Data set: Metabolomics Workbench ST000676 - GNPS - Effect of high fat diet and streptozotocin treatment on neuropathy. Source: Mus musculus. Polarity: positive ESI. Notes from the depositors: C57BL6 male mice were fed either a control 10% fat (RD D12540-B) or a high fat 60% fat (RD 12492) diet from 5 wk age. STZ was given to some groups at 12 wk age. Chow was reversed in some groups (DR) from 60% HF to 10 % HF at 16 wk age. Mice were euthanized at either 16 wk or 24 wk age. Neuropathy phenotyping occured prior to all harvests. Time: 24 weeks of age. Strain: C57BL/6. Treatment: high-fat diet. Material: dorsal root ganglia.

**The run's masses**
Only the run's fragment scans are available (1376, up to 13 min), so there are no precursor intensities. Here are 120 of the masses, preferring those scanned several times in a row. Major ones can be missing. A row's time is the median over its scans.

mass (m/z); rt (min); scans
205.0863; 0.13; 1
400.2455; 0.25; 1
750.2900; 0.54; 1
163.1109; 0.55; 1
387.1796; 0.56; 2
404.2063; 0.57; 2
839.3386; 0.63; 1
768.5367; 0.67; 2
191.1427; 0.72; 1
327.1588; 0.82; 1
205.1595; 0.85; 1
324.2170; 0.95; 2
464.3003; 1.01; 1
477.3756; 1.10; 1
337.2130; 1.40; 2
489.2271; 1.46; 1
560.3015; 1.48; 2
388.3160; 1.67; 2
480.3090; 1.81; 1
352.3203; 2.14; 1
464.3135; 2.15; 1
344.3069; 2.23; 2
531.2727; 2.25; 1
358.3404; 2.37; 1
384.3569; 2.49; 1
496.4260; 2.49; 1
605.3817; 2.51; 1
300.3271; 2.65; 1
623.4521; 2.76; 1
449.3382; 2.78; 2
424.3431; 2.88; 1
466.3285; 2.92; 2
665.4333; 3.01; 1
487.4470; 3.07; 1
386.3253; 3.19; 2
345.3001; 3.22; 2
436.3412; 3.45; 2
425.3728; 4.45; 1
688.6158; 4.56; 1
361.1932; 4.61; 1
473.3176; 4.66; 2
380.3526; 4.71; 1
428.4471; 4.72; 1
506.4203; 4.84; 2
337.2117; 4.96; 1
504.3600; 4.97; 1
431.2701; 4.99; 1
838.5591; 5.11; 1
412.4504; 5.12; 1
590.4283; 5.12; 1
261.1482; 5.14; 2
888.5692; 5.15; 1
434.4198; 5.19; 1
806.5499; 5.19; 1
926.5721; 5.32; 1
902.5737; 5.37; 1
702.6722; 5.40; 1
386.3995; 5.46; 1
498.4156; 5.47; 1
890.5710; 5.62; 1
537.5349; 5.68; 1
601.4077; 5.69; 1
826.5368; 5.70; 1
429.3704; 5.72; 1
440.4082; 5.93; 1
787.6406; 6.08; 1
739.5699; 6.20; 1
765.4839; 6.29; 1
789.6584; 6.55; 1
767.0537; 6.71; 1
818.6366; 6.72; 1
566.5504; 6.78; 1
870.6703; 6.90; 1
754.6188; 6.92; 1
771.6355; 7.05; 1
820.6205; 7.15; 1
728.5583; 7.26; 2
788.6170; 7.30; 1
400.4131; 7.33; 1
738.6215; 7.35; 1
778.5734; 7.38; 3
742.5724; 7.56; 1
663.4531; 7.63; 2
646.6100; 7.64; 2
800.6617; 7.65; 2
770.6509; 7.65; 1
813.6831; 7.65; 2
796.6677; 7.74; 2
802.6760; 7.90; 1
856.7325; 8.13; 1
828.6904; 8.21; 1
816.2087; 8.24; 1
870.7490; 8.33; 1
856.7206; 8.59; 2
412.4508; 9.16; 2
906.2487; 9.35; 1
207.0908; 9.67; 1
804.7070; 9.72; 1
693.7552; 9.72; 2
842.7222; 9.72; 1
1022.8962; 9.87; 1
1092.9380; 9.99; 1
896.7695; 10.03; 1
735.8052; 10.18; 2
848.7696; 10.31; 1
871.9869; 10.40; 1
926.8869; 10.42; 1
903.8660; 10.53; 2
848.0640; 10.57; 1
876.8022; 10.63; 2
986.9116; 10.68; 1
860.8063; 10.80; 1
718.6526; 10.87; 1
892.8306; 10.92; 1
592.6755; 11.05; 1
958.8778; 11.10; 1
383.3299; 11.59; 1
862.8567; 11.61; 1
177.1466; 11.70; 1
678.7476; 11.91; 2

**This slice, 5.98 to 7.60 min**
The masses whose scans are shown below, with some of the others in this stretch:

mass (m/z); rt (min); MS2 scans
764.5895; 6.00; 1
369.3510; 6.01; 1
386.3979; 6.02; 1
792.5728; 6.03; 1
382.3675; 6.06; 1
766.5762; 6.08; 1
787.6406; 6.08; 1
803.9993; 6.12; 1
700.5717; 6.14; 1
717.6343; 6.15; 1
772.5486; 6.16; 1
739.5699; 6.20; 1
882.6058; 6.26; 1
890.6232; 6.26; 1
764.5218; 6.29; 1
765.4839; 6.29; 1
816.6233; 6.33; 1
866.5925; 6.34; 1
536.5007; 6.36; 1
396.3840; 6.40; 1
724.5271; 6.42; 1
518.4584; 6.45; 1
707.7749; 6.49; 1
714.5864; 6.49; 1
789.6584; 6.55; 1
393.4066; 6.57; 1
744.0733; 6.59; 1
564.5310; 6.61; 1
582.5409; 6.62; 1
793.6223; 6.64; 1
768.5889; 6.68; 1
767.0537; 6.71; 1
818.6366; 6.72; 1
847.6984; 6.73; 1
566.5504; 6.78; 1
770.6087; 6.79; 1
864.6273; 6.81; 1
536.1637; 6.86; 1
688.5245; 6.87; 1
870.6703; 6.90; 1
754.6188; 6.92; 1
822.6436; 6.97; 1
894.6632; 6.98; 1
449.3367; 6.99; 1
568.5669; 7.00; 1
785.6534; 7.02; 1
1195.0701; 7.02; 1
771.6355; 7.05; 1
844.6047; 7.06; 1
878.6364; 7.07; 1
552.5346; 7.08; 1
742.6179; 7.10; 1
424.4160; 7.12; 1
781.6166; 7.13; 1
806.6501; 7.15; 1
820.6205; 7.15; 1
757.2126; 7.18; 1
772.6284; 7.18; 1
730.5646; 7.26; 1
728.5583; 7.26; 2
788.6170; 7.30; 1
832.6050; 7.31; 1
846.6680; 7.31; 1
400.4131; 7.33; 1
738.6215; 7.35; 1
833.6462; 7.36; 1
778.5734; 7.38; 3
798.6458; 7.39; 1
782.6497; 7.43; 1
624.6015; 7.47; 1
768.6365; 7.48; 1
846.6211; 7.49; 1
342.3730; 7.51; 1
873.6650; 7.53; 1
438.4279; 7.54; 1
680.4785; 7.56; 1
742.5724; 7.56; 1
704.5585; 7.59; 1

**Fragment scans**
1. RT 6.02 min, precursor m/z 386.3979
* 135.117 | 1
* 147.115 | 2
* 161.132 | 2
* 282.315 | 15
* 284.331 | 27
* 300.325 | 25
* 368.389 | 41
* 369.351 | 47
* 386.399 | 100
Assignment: Composition C24H52NO2+; not identified further. Estimated probability 0.99.
Peak assignments: m/z 386.399 C24H52NO2+ precursor; m/z 368.389 C24H50NO+ (H2O lost); m/z 300.325 C19H42NO+ (C5H10O lost); m/z 284.331 C19H42N+; m/z 282.315 C19H40N+

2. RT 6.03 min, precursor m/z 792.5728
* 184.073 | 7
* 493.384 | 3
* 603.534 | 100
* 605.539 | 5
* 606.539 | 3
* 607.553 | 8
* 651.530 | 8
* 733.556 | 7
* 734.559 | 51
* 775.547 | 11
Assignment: PG 36:2, C42H79O10P, [M+NH4]+; phosphatidylglycerol (or its isomer BMP) by its class-specific fragments.
Peak assignments: m/z 775.547 C42H80O10P+ (NH3 lost); m/z 651.530 C36H76O7P+; m/z 603.534 C39H71O4+

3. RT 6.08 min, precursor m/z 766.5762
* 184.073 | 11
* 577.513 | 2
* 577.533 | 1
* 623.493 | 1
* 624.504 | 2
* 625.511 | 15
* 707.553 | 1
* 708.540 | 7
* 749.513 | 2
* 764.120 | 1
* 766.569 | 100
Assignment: ether phosphatidylcholine; PC O-36:5; C44H80NO7P; [M+H]+. Only the total of carbons and double bonds is known.
Peak assignments: m/z 766.569 C44H81NO7P+ precursor; m/z 184.073 C5H15NO4P+

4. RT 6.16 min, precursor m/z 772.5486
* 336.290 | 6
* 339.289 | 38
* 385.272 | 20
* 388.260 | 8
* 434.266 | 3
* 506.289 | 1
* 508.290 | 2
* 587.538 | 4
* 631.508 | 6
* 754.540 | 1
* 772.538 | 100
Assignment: A weak lead: PS O-36:3, C42H78NO9P, [M+H]+. Estimated probability 0.57.
Peak assignments: m/z 772.538 C42H79NO9P+ precursor; m/z 587.538 C39H71O3+; m/z 434.266 C21H41NO6P+; m/z 388.260 C20H39NO4P+; m/z 339.289 C21H39O3+; m/z 336.290 C21H38NO2+

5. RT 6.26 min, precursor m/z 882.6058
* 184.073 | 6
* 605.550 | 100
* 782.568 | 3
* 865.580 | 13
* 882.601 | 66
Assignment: C45H89NO13P+; most likely C45H85O13P as [M+NH4]+. No structure assigned. Estimated probability 0.84. Likely class: Glycerophospholipids. This scan alone may not settle the call.
Peak assignments: m/z 882.601 C45H89NO13P+ precursor; m/z 865.580 C45H86O13P+ (NH3 lost); m/z 605.550 C39H73O4+; m/z 184.073 C5H15NO4P+

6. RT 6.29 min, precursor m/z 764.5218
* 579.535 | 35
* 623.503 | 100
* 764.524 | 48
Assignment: [M+H]+ of PE 38:6, C43H74NO8P (rule-based lipid annotation).
Peak assignments: m/z 764.524 C43H75NO8P+ precursor; m/z 623.503 C41H67O4+; m/z 579.535 C37H71O4+

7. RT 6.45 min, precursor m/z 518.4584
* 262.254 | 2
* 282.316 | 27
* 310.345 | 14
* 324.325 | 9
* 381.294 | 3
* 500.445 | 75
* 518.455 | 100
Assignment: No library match. Formula candidates: C33H60NO3+, score 0.90. If right, neutral C33H59NO3, [M+H]+. Assuming C33H60NO3+: assigned ions: 500.445 C33H58NO2+, 324.325 C21H42NO+, 310.345 C21H44N+, 282.316 C19H40N+.

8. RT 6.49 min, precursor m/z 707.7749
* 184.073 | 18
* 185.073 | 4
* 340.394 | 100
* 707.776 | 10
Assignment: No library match. Formula candidates: C47H99N2O+, score 0.15.

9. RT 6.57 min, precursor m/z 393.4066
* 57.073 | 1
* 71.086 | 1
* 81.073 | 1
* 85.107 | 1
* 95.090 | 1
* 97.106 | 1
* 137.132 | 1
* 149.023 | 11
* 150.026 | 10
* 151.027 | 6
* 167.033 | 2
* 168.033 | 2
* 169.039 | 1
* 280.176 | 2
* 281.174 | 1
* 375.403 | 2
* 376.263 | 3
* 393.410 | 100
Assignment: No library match. Formula: undetermined. By mass alone: 137.132 C10H17+, 71.086 C5H11+.

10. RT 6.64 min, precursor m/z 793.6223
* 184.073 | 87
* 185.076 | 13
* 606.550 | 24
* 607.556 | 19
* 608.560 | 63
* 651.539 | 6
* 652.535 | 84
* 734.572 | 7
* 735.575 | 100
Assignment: A weak lead: SM 41:5;O2, C46H85N2O6P, [M+H]+. Estimated probability 0.63.
Peak assignments: m/z 735.575 C43H80N2O5P+ (C3H6O lost); m/z 651.539 C35H76N2O6P+; m/z 184.073 C5H15NO4P+

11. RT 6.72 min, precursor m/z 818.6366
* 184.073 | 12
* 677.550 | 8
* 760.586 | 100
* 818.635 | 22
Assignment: Tentative composition C47H90NNaO6P+. Another ion of the same compound would help confirm this. Some main peaks are unassigned, so the spectrum may be mixed.

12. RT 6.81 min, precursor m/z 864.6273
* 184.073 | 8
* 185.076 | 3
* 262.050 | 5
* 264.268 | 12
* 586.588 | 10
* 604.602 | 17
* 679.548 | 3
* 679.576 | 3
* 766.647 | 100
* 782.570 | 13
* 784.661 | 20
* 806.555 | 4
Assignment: Composition C46H90NO11S+; not identified further.

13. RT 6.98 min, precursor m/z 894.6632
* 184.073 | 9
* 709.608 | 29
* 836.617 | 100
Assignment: Tentative composition C49H93NNaO11+. Another ion of the same compound would help confirm this. Estimated probability 0.66.
Peak assignments: m/z 836.617 C46H87NNaO10+ (C3H6O lost); m/z 709.608 C45H82NaO4+

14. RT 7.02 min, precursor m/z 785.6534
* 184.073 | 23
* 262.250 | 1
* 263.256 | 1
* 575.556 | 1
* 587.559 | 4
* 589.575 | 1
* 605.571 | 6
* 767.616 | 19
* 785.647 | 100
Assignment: SM 40:2;O2, C45H89N2O6P, [M+H]+; sphingomyelin by its class-specific fragments. Only the total of carbons and double bonds is known.
Peak assignments: m/z 785.647 C45H90N2O6P+ precursor; m/z 767.616 C45H86NO6P+•; m/z 605.571 C35H78N2O3P+; m/z 575.556 C42H71+; m/z 184.073 C5H15NO4P+

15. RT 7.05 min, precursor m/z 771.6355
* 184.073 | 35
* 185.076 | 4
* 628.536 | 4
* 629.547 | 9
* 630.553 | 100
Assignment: Tentative composition C44H88N2O6P+.

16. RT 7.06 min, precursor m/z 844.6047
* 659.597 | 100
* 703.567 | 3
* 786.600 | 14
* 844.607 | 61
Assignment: Lipid: PS 40:2 (C46H86NO10P, [M+H]+).
Peak assignments: m/z 844.607 C46H87NO10P+ precursor; m/z 786.600 C44H85NO8P+ (C2H2O2 lost); m/z 659.597 C43H79O4+

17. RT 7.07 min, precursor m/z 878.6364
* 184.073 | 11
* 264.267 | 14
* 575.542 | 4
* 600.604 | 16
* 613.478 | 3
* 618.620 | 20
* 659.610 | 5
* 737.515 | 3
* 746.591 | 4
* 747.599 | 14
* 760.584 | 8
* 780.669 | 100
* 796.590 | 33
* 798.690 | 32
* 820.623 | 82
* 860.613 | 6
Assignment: C47H92NO11S+; most likely C47H91NO11S as [M+H]+. No structure assigned. Estimated probability 0.96. Likely class: Sphingolipids.
Peak assignments: m/z 796.590 C45H82NO10+; m/z 780.669 C47H90NO7+ (H2O4S lost); m/z 747.599 C42H83O10+; m/z 746.591 C45H80NO7+; m/z 618.620 C41H80NO2+; m/z 600.604 C41H78NO+; m/z 264.267 C18H34N+

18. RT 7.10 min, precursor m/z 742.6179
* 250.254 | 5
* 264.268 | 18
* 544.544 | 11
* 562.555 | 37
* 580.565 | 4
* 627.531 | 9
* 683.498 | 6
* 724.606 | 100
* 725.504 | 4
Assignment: [M+H]+ of HexCer 37:1;O2, C43H83NO8. Estimated probability 0.99.
Peak assignments: m/z 724.606 C43H82NO7+ (H2O lost); m/z 627.531 C41H71O4+; m/z 580.565 C37H74NO3+; m/z 562.555 C37H72NO2+; m/z 544.544 C37H70NO+; m/z 264.268 C18H34N+; m/z 250.254 C17H32N+

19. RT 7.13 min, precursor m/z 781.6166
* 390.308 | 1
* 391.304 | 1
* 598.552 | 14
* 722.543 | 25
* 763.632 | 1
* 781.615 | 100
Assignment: C43H87N2NaO6P+; most likely C43H87N2O6P as [M+Na]+. No structure assigned. Estimated probability 0.89. Likely class: Sphingolipids.
Peak assignments: m/z 781.615 C43H87N2NaO6P+ precursor; m/z 722.543 C40H78NNaO6P+ (C3H9N lost)

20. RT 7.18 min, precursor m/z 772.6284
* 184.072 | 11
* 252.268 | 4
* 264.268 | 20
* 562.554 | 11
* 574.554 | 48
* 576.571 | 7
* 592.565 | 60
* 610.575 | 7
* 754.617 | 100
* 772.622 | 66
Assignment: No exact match. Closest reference: HexCer 35:1;O2 ([M+H]+ 714.5878), shifted by +58.0419 (+C3H6O). Likely C44H85NO9, observed as [M+H]+. The formula is firmer than the structure.
Peak assignments: m/z 772.622 C44H86NO9+ precursor; m/z 754.617 C44H84NO8+ (H2O lost); m/z 592.565 C38H74NO3+; m/z 576.571 C38H74NO2+; m/z 574.554 C38H72NO2+; m/z 562.554 C37H72NO2+; m/z 264.268 C18H34N+; m/z 252.268 C17H34N+

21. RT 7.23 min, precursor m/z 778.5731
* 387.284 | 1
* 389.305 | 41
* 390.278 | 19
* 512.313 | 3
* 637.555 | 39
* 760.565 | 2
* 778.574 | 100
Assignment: C45H81NO7P+; most likely C45H80NO7P as [M+H]+. No structure assigned. Estimated probability 0.99. Likely class: Glycerophospholipids.
Peak assignments: m/z 778.574 C45H81NO7P+ precursor; m/z 760.565 C45H79NO6P+ (H2O lost); m/z 637.555 C43H73O3+; m/z 512.313 C27H47NO6P+; m/z 389.305 C25H41O3+

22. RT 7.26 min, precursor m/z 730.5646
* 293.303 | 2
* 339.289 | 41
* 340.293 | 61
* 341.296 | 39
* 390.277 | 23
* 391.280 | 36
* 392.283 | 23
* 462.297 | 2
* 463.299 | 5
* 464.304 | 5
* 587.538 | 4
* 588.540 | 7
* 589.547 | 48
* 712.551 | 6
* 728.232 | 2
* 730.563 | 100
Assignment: Composition C41H79NO7P+; not identified further. Estimated probability 0.90. Likely class: Glycerophospholipids. The selected precursor is its M+2 isotope peak.

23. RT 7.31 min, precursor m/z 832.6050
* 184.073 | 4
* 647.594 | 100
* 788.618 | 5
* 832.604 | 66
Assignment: [M+H]+ of PS 39:1, C45H86NO10P (rule-based lipid annotation).
Peak assignments: m/z 832.604 C45H87NO10P+ precursor; m/z 788.618 C44H87NO8P+ (CO2 lost); m/z 647.594 C42H79O4+

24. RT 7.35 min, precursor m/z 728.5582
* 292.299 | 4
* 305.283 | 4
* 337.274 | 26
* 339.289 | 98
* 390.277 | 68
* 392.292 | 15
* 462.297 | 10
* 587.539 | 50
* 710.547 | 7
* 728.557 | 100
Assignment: C41H79NO7P+; most likely C41H78NO7P as [M+H]+. No structure assigned. Estimated probability 0.99. Likely class: Glycerophospholipids.
Peak assignments: m/z 728.557 C41H79NO7P+ precursor; m/z 710.547 C41H77NO6P+ (H2O lost); m/z 587.539 C39H71O3+; m/z 462.297 C23H45NO6P+; m/z 392.292 C20H43NO4P+; m/z 339.289 C21H39O3+; m/z 337.274 C21H37O3+; m/z 292.299 C20H38N+

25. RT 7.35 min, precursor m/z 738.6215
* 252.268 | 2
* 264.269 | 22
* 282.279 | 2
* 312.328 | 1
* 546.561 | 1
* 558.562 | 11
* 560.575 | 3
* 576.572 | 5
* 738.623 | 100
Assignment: Composition C44H84NO7+; not identified further. Estimated probability 0.98. Likely class: Sphingolipids.
Peak assignments: m/z 738.623 C44H84NO7+ precursor; m/z 576.572 C38H74NO2+; m/z 560.575 C38H74NO+; m/z 558.562 C38H72NO+; m/z 546.561 C37H72NO+; m/z 282.279 C18H36NO+; m/z 264.269 C18H34N+; m/z 252.268 C17H34N+

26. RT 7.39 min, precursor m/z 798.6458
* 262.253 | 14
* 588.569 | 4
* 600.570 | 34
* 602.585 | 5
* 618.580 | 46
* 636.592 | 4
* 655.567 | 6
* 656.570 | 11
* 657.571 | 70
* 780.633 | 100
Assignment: C46H88NO9+; most likely C46H87NO9 as [M+H]+. No structure assigned. Estimated probability 0.97. Likely class: Sphingolipids.
Peak assignments: m/z 780.633 C46H86NO8+ (H2O lost); m/z 656.570 C43H76O4+•; m/z 655.567 C43H75O4+; m/z 618.580 C40H76NO3+; m/z 602.585 C40H76NO2+; m/z 600.570 C40H74NO2+; m/z 588.569 C39H74NO2+; m/z 262.253 C18H32N+

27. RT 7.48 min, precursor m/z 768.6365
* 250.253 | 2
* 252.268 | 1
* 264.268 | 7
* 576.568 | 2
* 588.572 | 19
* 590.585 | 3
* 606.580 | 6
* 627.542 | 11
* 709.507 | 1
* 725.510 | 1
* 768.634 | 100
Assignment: Fragments are those of a hexosylceramide. Mass fits HexCer 39:2;O2, C45H85NO8, as [M+H]+.
Peak assignments: m/z 768.634 C45H86NO8+ precursor; m/z 606.580 C39H76NO3+; m/z 590.585 C39H76NO2+; m/z 588.572 C39H74NO2+; m/z 576.568 C38H74NO2+; m/z 264.268 C18H34N+; m/z 252.268 C17H34N+; m/z 250.253 C17H32N+

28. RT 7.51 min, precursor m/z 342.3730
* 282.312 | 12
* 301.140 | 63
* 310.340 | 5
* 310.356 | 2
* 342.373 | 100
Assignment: Tentative composition C22H48NO+. This scan alone may not settle the call.

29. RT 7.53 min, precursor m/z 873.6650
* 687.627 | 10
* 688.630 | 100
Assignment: Tentative composition C46H95N2NaO9P+. Another ion of the same compound would help confirm this. Estimated probability 0.68.

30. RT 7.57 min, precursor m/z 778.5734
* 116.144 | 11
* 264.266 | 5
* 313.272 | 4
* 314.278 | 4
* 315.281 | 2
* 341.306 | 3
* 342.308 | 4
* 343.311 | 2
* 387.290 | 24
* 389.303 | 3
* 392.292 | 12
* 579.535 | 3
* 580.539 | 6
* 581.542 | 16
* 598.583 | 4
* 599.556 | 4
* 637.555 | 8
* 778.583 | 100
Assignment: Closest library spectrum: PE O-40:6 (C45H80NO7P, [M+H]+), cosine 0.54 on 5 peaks; too weak to name it. Formula: undetermined. Losses from the precursor: C2H8NO4P to 637.555. By mass alone: 116.144 C7H18N+.

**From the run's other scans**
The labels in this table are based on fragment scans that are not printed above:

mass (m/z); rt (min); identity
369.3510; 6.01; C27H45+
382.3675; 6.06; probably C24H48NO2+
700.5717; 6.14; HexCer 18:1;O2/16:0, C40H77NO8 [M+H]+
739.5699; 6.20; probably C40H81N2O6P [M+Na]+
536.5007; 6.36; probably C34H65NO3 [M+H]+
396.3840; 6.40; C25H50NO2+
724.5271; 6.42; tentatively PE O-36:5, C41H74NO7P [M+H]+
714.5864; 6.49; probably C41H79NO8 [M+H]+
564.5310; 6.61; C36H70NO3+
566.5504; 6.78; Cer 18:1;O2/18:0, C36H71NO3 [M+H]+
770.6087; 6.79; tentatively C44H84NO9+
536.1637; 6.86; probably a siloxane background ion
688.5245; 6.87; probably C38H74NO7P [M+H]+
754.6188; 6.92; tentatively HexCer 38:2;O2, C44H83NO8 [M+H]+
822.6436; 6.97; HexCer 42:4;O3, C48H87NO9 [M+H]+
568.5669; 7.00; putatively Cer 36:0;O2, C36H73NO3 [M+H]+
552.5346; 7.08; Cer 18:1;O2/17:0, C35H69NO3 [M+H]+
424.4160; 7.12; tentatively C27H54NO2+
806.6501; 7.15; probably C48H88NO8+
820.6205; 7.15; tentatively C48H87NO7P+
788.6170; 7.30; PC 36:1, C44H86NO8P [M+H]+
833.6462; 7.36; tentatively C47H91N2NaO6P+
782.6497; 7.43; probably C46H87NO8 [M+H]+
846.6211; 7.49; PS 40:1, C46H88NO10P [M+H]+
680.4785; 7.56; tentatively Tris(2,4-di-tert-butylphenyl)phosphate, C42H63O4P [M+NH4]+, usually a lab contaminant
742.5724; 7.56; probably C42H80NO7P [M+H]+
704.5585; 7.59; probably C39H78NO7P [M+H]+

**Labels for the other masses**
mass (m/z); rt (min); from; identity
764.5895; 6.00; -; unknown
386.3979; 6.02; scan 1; C24H52NO2+
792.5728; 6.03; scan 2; PG 36:2 or its isomer BMP, C42H79O10P [M+NH4]+
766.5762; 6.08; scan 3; PC O-36:5, C44H80NO7P [M+H]+
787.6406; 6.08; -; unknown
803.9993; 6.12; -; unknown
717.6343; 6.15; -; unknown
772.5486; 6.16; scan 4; tentatively PS O-36:3, C42H78NO9P [M+H]+
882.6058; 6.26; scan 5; probably C45H85O13P [M+NH4]+
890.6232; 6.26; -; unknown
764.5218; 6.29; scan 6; PE 38:6, C43H74NO8P [M+H]+
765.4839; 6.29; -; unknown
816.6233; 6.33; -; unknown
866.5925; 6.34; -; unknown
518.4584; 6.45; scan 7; unknown
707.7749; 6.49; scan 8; unknown
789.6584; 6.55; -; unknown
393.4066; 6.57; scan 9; unknown
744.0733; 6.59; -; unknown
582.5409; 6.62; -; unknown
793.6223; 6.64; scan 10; tentatively SM 41:5;O2, C46H85N2O6P [M+H]+
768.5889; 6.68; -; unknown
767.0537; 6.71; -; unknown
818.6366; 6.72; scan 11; tentatively C47H90NNaO6P+ (the spectrum may be mixed)
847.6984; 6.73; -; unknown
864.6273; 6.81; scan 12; probably C46H90NO11S+
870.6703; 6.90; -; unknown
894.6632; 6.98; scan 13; tentatively C49H93NNaO11+
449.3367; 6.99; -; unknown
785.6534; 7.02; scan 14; SM 40:2;O2, C45H89N2O6P [M+H]+
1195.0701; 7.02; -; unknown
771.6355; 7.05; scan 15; tentatively C44H88N2O6P+
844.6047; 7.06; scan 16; PS 40:2, C46H86NO10P [M+H]+
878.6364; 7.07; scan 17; probably C47H91NO11S [M+H]+
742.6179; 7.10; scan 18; HexCer 37:1;O2, C43H83NO8 [M+H]+
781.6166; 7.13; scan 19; probably C43H87N2O6P [M+Na]+
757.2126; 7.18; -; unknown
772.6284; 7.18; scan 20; probably C44H85NO9 [M+H]+
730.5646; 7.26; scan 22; perhaps an isotope peak of C41H79NO7P+
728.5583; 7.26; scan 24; probably C41H78NO7P [M+H]+
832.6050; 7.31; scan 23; PS 39:1, C45H86NO10P [M+H]+
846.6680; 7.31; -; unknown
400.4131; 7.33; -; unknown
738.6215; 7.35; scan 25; C44H84NO7+
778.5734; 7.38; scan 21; probably C45H80NO7P [M+H]+
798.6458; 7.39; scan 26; probably C46H87NO9 [M+H]+
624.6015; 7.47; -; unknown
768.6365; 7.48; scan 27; HexCer 39:2;O2, C45H85NO8 [M+H]+
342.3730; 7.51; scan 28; tentatively C22H48NO+
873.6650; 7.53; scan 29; tentatively C46H95N2NaO9P+
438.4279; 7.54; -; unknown